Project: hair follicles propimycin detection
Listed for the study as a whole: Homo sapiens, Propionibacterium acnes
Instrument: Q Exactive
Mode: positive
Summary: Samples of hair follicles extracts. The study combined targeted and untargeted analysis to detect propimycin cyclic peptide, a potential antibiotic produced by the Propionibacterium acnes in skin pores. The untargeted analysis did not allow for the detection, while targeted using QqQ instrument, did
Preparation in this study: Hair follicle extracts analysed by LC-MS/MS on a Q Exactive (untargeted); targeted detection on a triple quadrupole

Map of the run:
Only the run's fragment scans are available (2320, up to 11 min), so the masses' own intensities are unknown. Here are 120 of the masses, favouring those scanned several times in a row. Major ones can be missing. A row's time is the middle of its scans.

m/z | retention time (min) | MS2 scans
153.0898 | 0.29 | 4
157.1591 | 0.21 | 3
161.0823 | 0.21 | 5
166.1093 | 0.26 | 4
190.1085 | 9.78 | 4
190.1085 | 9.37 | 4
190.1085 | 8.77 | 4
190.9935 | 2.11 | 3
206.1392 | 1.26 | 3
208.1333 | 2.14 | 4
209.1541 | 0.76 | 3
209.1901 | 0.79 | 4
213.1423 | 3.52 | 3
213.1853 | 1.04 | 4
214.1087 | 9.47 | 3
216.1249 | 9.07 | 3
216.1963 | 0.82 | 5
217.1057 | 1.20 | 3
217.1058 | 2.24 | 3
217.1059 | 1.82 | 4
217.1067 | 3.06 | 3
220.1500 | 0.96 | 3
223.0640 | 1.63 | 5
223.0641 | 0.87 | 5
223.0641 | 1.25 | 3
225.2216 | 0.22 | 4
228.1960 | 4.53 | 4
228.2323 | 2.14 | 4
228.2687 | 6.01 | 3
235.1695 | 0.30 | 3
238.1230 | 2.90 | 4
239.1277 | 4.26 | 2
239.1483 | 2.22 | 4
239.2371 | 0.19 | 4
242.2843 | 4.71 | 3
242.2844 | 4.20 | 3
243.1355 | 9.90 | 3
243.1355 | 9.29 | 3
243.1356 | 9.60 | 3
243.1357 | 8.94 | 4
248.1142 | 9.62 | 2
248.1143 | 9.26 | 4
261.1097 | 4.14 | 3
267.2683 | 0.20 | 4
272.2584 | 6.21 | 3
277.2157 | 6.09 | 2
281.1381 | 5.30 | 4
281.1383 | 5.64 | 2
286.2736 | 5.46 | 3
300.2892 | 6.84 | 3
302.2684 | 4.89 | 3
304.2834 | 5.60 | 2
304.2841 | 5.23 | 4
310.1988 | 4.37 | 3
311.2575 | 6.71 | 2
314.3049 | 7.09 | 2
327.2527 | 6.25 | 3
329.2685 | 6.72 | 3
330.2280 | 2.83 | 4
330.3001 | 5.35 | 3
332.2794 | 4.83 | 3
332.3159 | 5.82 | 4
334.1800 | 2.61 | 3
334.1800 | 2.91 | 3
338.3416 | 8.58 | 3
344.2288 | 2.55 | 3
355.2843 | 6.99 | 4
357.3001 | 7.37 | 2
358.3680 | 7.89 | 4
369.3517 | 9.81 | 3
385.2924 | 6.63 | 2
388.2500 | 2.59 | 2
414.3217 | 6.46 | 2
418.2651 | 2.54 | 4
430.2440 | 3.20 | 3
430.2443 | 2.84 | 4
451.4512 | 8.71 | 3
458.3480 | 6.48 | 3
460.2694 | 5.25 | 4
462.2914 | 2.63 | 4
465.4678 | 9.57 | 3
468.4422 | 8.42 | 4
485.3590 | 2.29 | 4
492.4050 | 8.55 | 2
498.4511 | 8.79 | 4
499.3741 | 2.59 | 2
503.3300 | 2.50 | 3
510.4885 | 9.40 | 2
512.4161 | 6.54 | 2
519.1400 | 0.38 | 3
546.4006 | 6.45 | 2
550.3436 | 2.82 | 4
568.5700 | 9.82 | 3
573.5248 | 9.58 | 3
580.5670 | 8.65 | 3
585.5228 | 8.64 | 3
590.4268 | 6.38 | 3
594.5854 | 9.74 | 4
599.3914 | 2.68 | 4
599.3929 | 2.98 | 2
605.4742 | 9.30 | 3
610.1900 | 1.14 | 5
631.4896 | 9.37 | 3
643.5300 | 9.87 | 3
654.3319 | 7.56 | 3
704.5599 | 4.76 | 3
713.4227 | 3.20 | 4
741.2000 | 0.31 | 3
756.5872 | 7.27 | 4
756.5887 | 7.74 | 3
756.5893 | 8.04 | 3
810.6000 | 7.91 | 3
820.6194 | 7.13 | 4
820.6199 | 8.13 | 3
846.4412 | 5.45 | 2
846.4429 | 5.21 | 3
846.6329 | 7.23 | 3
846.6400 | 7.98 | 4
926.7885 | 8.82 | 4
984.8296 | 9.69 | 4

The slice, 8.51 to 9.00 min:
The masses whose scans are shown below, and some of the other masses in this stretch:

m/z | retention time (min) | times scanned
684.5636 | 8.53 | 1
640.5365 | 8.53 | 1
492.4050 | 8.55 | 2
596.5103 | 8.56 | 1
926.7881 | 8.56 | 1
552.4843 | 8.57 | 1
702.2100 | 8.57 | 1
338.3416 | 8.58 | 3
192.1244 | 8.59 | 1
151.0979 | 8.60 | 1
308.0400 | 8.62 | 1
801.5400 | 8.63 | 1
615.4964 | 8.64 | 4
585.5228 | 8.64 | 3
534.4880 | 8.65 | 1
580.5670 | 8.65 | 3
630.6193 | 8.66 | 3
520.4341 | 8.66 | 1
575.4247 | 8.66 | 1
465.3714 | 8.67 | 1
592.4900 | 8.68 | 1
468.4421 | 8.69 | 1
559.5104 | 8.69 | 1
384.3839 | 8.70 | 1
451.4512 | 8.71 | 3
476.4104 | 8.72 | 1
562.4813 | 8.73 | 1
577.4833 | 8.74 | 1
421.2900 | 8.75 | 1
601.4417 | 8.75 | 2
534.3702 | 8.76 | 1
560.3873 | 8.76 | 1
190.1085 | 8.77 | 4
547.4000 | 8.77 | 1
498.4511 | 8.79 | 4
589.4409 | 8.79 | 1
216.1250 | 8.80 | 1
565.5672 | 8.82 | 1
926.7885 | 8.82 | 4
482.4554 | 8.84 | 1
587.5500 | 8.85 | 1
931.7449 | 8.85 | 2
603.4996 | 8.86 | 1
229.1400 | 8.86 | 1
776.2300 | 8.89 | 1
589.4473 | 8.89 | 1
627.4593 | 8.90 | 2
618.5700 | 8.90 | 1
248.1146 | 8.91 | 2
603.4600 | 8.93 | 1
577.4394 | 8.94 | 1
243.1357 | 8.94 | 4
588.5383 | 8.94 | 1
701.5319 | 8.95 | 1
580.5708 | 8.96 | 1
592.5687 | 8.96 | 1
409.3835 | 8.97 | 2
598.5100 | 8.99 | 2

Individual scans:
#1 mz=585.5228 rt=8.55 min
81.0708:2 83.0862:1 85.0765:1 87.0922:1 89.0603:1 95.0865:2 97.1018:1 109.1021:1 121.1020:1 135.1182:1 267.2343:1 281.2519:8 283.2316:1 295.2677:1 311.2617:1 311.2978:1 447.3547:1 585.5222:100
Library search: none. No confident formula. Small ions: 121.1020 C9H13+, 109.1021 C8H13+, 97.1018 C7H13+, 95.0865 C7H11+, 89.0603 C4H9O2+, 87.0922 C4H11N2+, 85.0765 C4H9N2+, 83.0862 C6H11+, 81.0708 C6H9+.

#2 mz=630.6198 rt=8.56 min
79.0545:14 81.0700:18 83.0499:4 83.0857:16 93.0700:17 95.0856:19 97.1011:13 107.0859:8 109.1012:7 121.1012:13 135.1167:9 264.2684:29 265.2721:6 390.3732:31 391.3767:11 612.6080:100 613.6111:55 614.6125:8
Tentative composition C42H80NO2+. A better scan would help confirm this. (p = 0.79).
Annotated peaks: m/z 612.6080 C42H78NO+ (loss of H2O) | m/z 390.3732 C26H48NO+ | m/z 264.2684 C18H34N+ | m/z 135.1167 C10H15+ | m/z 121.1012 C9H13+ | m/z 109.1012 C8H13+ | m/z 107.0859 C8H11+ | m/z 97.1011 C7H13+ | m/z 95.0856 C7H11+ | m/z 93.0700 C7H9+ | m/z 83.0857 C6H11+ | m/z 83.0499 C5H7O+ | m/z 81.0700 C6H9+ | m/z 79.0545 C6H7+

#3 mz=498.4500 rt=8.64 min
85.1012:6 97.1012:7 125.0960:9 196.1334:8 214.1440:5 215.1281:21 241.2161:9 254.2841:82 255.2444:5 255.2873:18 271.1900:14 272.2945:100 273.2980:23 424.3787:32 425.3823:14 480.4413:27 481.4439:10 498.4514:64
Composition C30H60NO4+; not identified further. (p = 0.94). Class: Fatty Acyls.
Annotated peaks: m/z 498.4514 C30H60NO4+ precursor | m/z 480.4413 C30H58NO3+ (loss of H2O) | m/z 424.3787 C26H50NO3+ (loss of C4H10O) | m/z 272.2945 C17H38NO+ | m/z 271.1900 C15H27O4+ | m/z 254.2841 C17H36N+ | m/z 241.2161 C15H29O2+ | m/z 215.1281 C11H19O4+ | m/z 214.1440 C11H20NO3+ | m/z 196.1334 C11H18NO2+ | m/z 125.0960 C8H13O+ | m/z 97.1012 C7H13+ | m/z 85.1012 C6H13+

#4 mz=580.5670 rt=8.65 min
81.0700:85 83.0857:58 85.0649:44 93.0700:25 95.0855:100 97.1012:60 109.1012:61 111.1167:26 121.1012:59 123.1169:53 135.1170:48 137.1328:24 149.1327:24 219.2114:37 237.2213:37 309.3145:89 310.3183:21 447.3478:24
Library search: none. Candidate ion formulas, none certain: C37H74NO3+, score 0.70. Top candidate: [M+H]+ of C37H73NO3. Under C37H74NO3+: peaks explained: 309.3145 C21H41O+, 237.2213 C16H29O+, 219.2114 C16H27+, 149.1327 C11H17+, 137.1328 C10H17+, 135.1170 C10H15+, 123.1169 C9H15+, 121.1012 C9H13+, 111.1167 C8H15+, 109.1012 C8H13+, 97.1012 C7H13+, 95.0855 C7H11+, 93.0700 C7H9+, 85.0649 C5H9O+, 83.0857 C6H11+, 81.0700 C6H9+.

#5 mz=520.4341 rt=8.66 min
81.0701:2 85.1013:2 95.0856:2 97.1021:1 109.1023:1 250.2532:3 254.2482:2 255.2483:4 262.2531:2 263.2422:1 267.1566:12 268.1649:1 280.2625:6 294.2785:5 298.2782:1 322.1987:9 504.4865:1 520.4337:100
Composition C30H59NNaO4+; not identified further. (p = 0.92). Class: Fatty Acyls. This ion alone may not settle the call.
Annotated peaks: m/z 520.4337 C30H59NNaO4+ precursor | m/z 322.1987 C16H29NNaO4+ | m/z 267.1566 C13H24NaO4+ | m/z 262.2531 C18H32N+ | m/z 254.2482 C16H32NO+ | m/z 250.2532 C17H32N+ | m/z 97.1021 C7H13+ | m/z 95.0856 C7H11+ | m/z 85.1013 C6H13+ | m/z 81.0701 C6H9+

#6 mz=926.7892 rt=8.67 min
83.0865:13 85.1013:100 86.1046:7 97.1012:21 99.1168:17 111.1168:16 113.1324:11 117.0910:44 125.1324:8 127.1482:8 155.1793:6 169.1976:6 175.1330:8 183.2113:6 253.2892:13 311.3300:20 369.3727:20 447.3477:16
Tentative composition C51H108NO12+. (p = 0.62).
Chance of each structure for C51H104O12 [M+NH4]+: CCCCCCCCCCCCCCCCCCOCC(C)OCC(C)OCC(C)OCC(C)OCC(C)OCC(C)OCC(C)OCC(C)OCC(C)OCC(C)OCC(C)O (in silico) (0.16) | other (0.84)
Annotated peaks: m/z 447.3477 C28H47O4+ | m/z 369.3727 C24H49O2+ | m/z 311.3300 C21H43O+ | m/z 253.2892 C18H37+ | m/z 183.2113 C13H27+ | m/z 175.1330 C9H19O3+ | m/z 155.1793 C11H23+ | m/z 127.1482 C9H19+ | m/z 125.1324 C9H17+ | m/z 117.0910 C6H13O2+ | m/z 113.1324 C8H17+ | m/z 111.1168 C8H15+ | m/z 99.1168 C7H15+ | m/z 97.1012 C7H13+ | m/z 85.1013 C6H13+ | m/z 83.0865 C6H11+

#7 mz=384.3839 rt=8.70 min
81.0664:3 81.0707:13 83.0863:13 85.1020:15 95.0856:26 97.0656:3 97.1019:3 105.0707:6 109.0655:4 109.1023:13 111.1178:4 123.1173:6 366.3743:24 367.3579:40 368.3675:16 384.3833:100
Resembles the [M+H]+ spectrum of Arachidoyl Ethanolamide (CCCCCCCCCCCCCCCCCCCC(=O)NCCO, m/z 356.3523); the precursor differs by +C2H4. So [M+H]+ of C24H49NO2. Treat the relationship as a lead only.
Annotated peaks: m/z 384.3833 C24H50NO2+ precursor | m/z 367.3579 C24H47O2+ (loss of NH3) | m/z 366.3743 C24H48NO+ (loss of H2O) | m/z 123.1173 C9H15+ | m/z 111.1178 C8H15+ | m/z 97.1019 C7H13+ | m/z 95.0856 C7H11+ | m/z 85.1020 C6H13+ | m/z 83.0863 C6H11+ | m/z 81.0707 C6H9+

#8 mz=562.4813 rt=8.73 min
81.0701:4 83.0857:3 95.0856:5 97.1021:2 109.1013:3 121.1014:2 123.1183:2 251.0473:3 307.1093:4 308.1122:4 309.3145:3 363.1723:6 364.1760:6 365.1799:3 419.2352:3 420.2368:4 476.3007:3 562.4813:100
Tentative composition C35H64NO4+. A better scan would help confirm this.

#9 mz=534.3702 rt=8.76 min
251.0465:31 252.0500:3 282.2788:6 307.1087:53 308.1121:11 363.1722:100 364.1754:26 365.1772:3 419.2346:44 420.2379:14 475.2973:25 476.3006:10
Likely formula C31H49O4P ([M+NH4]+, ion C31H53NO4P+). (p = 0.73).
Chance of each structure for C31H49O4P [M+NH4]+: CC(C)OP(=O)(Oc1ccc(C(C)(C)C)cc1C(C)(C)C)Oc1ccc(C(C)(C)C)cc1C(C)(C)C (in silico) (0.09) | CCCOP(=O)(Oc1ccc(C(C)(C)C)cc1C(C)(C)C)Oc1ccc(C(C)(C)C)cc1C(C)(C)C (in silico) (0.07) | other (0.84)
Annotated peaks: m/z 475.2973 C28H44O4P+ (loss of C3H9N) | m/z 419.2346 C24H36O4P+ | m/z 363.1722 C20H28O4P+ | m/z 307.1087 C16H20O4P+ | m/z 282.2788 C18H36NO+ | m/z 251.0465 C12H12O4P+

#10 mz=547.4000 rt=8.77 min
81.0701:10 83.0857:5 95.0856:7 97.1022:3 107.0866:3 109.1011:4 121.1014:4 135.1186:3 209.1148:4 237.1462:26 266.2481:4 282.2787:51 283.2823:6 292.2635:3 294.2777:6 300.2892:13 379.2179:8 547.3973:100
Tentative composition C33H55O6+. This spectrum alone may not be enough to confirm it.

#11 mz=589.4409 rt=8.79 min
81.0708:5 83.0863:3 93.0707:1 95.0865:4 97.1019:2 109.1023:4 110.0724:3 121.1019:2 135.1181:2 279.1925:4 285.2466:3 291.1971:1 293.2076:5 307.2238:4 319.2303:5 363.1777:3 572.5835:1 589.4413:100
Tentative composition C34H62NaO6+.
Annotated peaks: m/z 589.4413 C34H62NaO6+ precursor | m/z 363.1777 C18H28NaO6+ | m/z 307.2238 C17H32NaO3+ | m/z 293.2076 C16H30NaO3+ | m/z 291.1971 C18H27O3+ | m/z 279.1925 C15H28NaO3+ | m/z 121.1019 C9H13+ | m/z 97.1019 C7H13+ | m/z 95.0865 C7H11+ | m/z 93.0707 C7H9+ | m/z 83.0863 C6H11+ | m/z 81.0708 C6H9+

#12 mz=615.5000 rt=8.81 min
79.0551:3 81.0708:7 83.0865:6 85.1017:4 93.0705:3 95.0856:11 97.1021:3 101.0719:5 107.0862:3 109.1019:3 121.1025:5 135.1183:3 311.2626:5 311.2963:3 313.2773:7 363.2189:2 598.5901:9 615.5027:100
Tentative composition C39H67O5+. (p = 0.80).
Annotated peaks: m/z 615.5027 C39H67O5+ precursor | m/z 363.2189 C21H31O5+ | m/z 311.2963 C20H39O2+ | m/z 109.1019 C8H13+ | m/z 107.0862 C8H11+ | m/z 97.1021 C7H13+ | m/z 95.0856 C7H11+ | m/z 93.0705 C7H9+ | m/z 85.1017 C6H13+ | m/z 83.0865 C6H11+ | m/z 81.0708 C6H9+ | m/z 79.0551 C6H7+

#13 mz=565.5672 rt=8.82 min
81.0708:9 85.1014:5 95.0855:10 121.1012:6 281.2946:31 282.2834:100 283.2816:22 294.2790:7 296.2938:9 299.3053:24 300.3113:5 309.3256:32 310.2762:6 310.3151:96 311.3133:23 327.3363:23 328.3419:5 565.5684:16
Tentative composition C36H73N2O2+. A better scan would help confirm this. Some main peaks are unassigned, so the spectrum may be mixed.

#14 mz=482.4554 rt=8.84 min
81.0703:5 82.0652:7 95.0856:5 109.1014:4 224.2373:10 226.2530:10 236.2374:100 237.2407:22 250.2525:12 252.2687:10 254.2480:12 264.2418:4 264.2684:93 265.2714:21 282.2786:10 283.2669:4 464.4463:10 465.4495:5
Level 3: Cer 30:1;O2 | C30H59NO3 | [M+H]+. Sum composition; the individual chains are not resolved.
Annotated peaks: m/z 464.4463 C30H58NO2+ (loss of H2O) | m/z 282.2786 C18H36NO+ | m/z 264.2684 C18H34N+ | m/z 254.2480 C16H32NO+ | m/z 252.2687 C17H34N+ | m/z 250.2525 C17H32N+ | m/z 236.2374 C16H30N+ | m/z 226.2530 C15H32N+ | m/z 224.2373 C15H30N+ | m/z 95.0856 C7H11+ | m/z 82.0652 C5H8N+ | m/z 81.0703 C6H9+

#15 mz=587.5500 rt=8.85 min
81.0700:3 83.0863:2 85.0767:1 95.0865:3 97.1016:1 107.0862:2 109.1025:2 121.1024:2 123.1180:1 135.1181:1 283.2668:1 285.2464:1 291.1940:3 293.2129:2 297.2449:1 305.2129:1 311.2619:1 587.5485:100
Tentative composition C36H72N2NaO2+. This ion alone may not settle the call.

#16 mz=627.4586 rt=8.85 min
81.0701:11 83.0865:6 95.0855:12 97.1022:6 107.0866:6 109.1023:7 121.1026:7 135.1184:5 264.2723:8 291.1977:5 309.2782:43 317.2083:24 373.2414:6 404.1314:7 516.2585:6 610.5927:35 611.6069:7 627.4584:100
Tentative composition C34H63N2O8+. This spectrum alone may not be enough to confirm it. (p = 0.56).
Annotated peaks: m/z 627.4584 C34H63N2O8+ precursor | m/z 317.2083 C15H29N2O5+ | m/z 309.2782 C20H37O2+ | m/z 291.1977 C21H25N+• | m/z 97.1022 C7H13+ | m/z 95.0855 C7H11+ | m/z 83.0865 C6H11+ | m/z 81.0701 C6H9+

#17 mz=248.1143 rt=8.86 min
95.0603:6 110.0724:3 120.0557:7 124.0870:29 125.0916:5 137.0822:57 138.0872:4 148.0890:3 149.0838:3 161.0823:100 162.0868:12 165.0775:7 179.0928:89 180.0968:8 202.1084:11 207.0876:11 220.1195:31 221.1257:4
Tentative composition C11H14N5O2+. (p = 0.61).
Annotated peaks: m/z 220.1195 C10H14N5O+ (loss of CO) | m/z 207.0876 C9H11N4O2+ (loss of C2H3N) | m/z 202.1084 C10H12N5+ (loss of CH2O2) | m/z 179.0928 C8H11N4O+ (loss of C3H3NO) | m/z 165.0775 C7H9N4O+ (loss of C4H5NO) | m/z 161.0823 C8H9N4+ (loss of C3H5NO2) | m/z 137.0822 C6H9N4+ | m/z 124.0870 C6H10N3+ | m/z 120.0557 C6H6N3+ | m/z 95.0603 C5H7N2+

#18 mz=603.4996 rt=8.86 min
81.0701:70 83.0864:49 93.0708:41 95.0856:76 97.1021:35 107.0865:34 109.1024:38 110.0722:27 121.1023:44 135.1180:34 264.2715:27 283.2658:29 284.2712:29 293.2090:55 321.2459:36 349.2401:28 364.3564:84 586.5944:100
Tentative composition C36H68NaO5+. A better scan would help confirm this.

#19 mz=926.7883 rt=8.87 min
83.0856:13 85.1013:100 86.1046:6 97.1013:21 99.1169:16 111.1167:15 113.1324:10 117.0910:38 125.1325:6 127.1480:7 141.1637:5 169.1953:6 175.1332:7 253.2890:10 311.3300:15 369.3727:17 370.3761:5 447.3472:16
Tentative composition C51H108NO12+. (p = 0.62).
Chance of each structure for C51H104O12 [M+NH4]+: CCCCCCCCCCCCCCCCCCOCC(C)OCC(C)OCC(C)OCC(C)OCC(C)OCC(C)OCC(C)OCC(C)OCC(C)OCC(C)OCC(C)O (in silico) (0.16) | other (0.84)
Annotated peaks: m/z 447.3472 C28H47O4+ | m/z 369.3727 C24H49O2+ | m/z 311.3300 C21H43O+ | m/z 253.2890 C18H37+ | m/z 175.1332 C9H19O3+ | m/z 169.1953 C12H25+ | m/z 141.1637 C10H21+ | m/z 127.1480 C9H19+ | m/z 125.1325 C9H17+ | m/z 117.0910 C6H13O2+ | m/z 113.1324 C8H17+ | m/z 111.1167 C8H15+ | m/z 99.1169 C7H15+ | m/z 97.1013 C7H13+ | m/z 85.1013 C6H13+ | m/z 83.0856 C6H11+

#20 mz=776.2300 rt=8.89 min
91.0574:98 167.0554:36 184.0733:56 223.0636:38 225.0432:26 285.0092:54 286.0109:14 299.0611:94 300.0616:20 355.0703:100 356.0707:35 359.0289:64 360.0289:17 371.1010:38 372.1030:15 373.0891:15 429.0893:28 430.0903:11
Likely siloxane background ion. (p = 0.95)

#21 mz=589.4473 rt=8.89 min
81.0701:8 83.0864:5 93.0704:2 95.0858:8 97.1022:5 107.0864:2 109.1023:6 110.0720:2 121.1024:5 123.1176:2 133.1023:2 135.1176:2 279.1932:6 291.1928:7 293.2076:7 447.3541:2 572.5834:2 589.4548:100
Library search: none. No confident formula. Small ions: 135.1176 C10H15+, 123.1176 C9H15+, 107.0864 C8H11+, 97.1022 C7H13+, 95.0858 C7H11+, 93.0704 C7H9+, 83.0864 C6H11+, 81.0701 C6H9+.

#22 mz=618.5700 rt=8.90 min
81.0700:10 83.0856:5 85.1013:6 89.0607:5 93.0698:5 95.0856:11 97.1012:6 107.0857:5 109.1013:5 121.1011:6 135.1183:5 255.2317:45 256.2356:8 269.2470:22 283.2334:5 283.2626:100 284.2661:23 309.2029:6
Likely formula C36H72O6 ([M+NH4]+, ion C36H76NO6+). (p = 0.74).
Chance of each structure for C36H72O6 [M+NH4]+: 2-[2-[2-(2-dodecoxyethoxy)ethoxy]ethoxy]ethyl hexadecanoate, CCCCCCCCCCCCCCCC(=O)OCCOCCOCCOCCOCCCCCCCCCCCC (0.26) | CCCCCCCCCCCCCCCCCCCCCCCCCCCC(=O)OCCOCCOCCOCCO (in silico) (0.09) | other (0.65)
Annotated peaks: m/z 283.2626 C18H35O2+ | m/z 269.2470 C17H33O2+ | m/z 255.2317 C16H31O2+ | m/z 121.1011 C9H13+ | m/z 109.1013 C8H13+ | m/z 107.0857 C8H11+ | m/z 97.1012 C7H13+ | m/z 95.0856 C7H11+ | m/z 93.0698 C7H9+ | m/z 85.1013 C6H13+ | m/z 83.0856 C6H11+ | m/z 81.0700 C6H9+

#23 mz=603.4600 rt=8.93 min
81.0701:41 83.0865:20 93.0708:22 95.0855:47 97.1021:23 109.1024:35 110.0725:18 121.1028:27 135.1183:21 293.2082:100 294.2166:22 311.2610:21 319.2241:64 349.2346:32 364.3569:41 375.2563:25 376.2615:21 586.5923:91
Tentative composition C35H64NaO6+.
Annotated peaks: m/z 349.2346 C19H34NaO4+ | m/z 319.2241 C18H32NaO3+ | m/z 293.2082 C16H30NaO3+ | m/z 97.1021 C7H13+ | m/z 95.0855 C7H11+ | m/z 93.0708 C7H9+ | m/z 83.0865 C6H11+ | m/z 81.0701 C6H9+

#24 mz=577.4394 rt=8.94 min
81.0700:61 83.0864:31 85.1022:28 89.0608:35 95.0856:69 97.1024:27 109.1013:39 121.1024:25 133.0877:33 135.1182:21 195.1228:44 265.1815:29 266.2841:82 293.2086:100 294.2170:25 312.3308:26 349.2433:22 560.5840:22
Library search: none. No confident formula. Small ions: 109.1013 C8H13+, 95.0856 C7H11+, 89.0608 C4H9O2+, 85.1022 C6H13+, 83.0864 C6H11+, 81.0700 C6H9+.

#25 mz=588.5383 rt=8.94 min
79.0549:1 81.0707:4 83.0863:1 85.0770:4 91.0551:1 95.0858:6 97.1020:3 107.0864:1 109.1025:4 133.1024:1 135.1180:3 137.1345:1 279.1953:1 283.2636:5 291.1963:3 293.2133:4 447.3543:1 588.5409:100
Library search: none. No confident formula. Small ions: 107.0864 C8H11+, 97.1020 C7H13+, 95.0858 C7H11+, 91.0551 C7H7+, 85.0770 C4H9N2+, 83.0863 C6H11+, 81.0707 C6H9+, 79.0549 C6H7+.

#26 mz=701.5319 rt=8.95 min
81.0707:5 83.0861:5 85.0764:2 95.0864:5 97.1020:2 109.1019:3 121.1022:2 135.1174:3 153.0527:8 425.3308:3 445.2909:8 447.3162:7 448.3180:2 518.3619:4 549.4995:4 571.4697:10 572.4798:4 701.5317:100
Tentative composition C41H74NaO7+. (p = 0.55).
Annotated peaks: m/z 701.5317 C41H74NaO7+ precursor | m/z 549.4995 C37H66NaO+ | m/z 445.2909 C25H42NaO5+ | m/z 153.0527 C6H10NaO3+ | m/z 135.1174 C10H15+ | m/z 121.1022 C9H13+ | m/z 109.1019 C8H13+ | m/z 97.1020 C7H13+ | m/z 95.0864 C7H11+ | m/z 83.0861 C6H11+ | m/z 81.0707 C6H9+

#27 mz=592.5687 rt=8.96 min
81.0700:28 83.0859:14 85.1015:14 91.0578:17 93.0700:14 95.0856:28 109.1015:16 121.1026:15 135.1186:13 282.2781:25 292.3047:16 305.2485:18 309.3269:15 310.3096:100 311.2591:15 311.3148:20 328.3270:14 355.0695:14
Tentative composition C38H74NO3+. A better scan would help confirm this. (p = 0.79).
Chance of each structure for C38H73NO3 [M+H]+: 2-(octadecanoylamino)ethyl (Z)-octadec-9-enoate, CCCCCCCCC=CCCCCCCCC(=O)OCCNC(=O)CCCCCCCCCCCCCCCCC (0.39) | N-(2-hydroxyethyl)-N-[(Z)-octadec-9-enoyl]octadecanamide, CCCCCCCCC=CCCCCCCCC(=O)N(CCO)C(=O)CCCCCCCCCCCCCCCCC (0.06) | other (0.55)
Annotated peaks: m/z 311.2591 C19H35O3+ | m/z 310.3096 C20H40NO+ | m/z 305.2485 C20H33O2+ | m/z 282.2781 C18H36NO+ | m/z 109.1015 C8H13+ | m/z 95.0856 C7H11+ | m/z 93.0700 C7H9+ | m/z 85.1015 C6H13+ | m/z 83.0859 C6H11+ | m/z 81.0700 C6H9+

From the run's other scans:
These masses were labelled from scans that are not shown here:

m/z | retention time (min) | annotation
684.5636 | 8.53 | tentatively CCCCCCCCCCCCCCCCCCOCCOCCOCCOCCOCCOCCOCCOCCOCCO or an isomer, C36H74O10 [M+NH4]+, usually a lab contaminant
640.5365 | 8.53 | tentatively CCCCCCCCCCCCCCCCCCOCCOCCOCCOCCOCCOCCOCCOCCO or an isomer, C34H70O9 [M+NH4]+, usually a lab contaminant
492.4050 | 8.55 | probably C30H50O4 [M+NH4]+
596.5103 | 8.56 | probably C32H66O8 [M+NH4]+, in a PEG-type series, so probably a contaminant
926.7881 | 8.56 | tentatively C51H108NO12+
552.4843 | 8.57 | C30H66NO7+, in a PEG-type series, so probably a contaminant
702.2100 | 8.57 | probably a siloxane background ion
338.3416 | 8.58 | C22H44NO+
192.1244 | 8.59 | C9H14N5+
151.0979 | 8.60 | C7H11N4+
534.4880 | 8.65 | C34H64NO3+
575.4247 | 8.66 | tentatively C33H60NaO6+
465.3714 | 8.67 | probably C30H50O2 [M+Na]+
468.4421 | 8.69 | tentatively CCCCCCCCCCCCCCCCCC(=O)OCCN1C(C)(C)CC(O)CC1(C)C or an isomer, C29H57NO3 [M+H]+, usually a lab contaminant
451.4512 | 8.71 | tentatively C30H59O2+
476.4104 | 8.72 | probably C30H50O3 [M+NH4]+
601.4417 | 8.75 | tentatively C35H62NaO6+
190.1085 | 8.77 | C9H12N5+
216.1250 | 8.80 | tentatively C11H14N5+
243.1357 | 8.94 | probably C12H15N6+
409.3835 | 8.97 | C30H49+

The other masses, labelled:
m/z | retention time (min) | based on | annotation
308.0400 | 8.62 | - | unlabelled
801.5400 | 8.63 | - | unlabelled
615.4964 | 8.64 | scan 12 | tentatively C39H67O5+
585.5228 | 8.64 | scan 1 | unlabelled
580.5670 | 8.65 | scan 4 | unlabelled
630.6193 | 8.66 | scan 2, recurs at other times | tentatively C42H80NO2+ (perhaps background, or a peak's tail)
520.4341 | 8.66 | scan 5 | probably C30H59NNaO4+
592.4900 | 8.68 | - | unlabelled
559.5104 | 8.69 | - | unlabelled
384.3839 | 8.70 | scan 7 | probably C24H49NO2 [M+H]+
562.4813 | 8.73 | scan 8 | tentatively C35H64NO4+
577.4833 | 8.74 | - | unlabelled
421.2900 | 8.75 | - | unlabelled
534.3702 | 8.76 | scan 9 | probably C31H49O4P [M+NH4]+
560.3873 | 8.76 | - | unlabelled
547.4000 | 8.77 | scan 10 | tentatively C33H55O6+
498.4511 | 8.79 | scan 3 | C30H60NO4+
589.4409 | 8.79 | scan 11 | tentatively C34H62NaO6+
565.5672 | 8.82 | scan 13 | tentatively C36H73N2O2+ (the spectrum may be mixed)
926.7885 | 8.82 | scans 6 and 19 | tentatively C51H108NO12+
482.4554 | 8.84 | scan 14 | Cer 30:1;O2, C30H59NO3 [M+H]+
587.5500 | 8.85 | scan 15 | tentatively C36H72N2NaO2+
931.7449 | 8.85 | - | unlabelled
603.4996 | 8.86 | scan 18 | tentatively C36H68NaO5+
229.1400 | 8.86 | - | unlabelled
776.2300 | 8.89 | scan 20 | probably a siloxane background ion
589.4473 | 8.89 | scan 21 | unlabelled
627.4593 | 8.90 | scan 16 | tentatively C34H63N2O8+
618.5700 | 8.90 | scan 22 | probably C36H72O6 [M+NH4]+
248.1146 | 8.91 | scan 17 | tentatively C11H14N5O2+
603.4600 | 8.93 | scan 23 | tentatively C35H64NaO6+
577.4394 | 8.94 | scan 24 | unlabelled
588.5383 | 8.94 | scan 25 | unlabelled
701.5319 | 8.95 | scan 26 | tentatively C41H74NaO7+
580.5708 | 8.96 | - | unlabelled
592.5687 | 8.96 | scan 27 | tentatively C38H74NO3+
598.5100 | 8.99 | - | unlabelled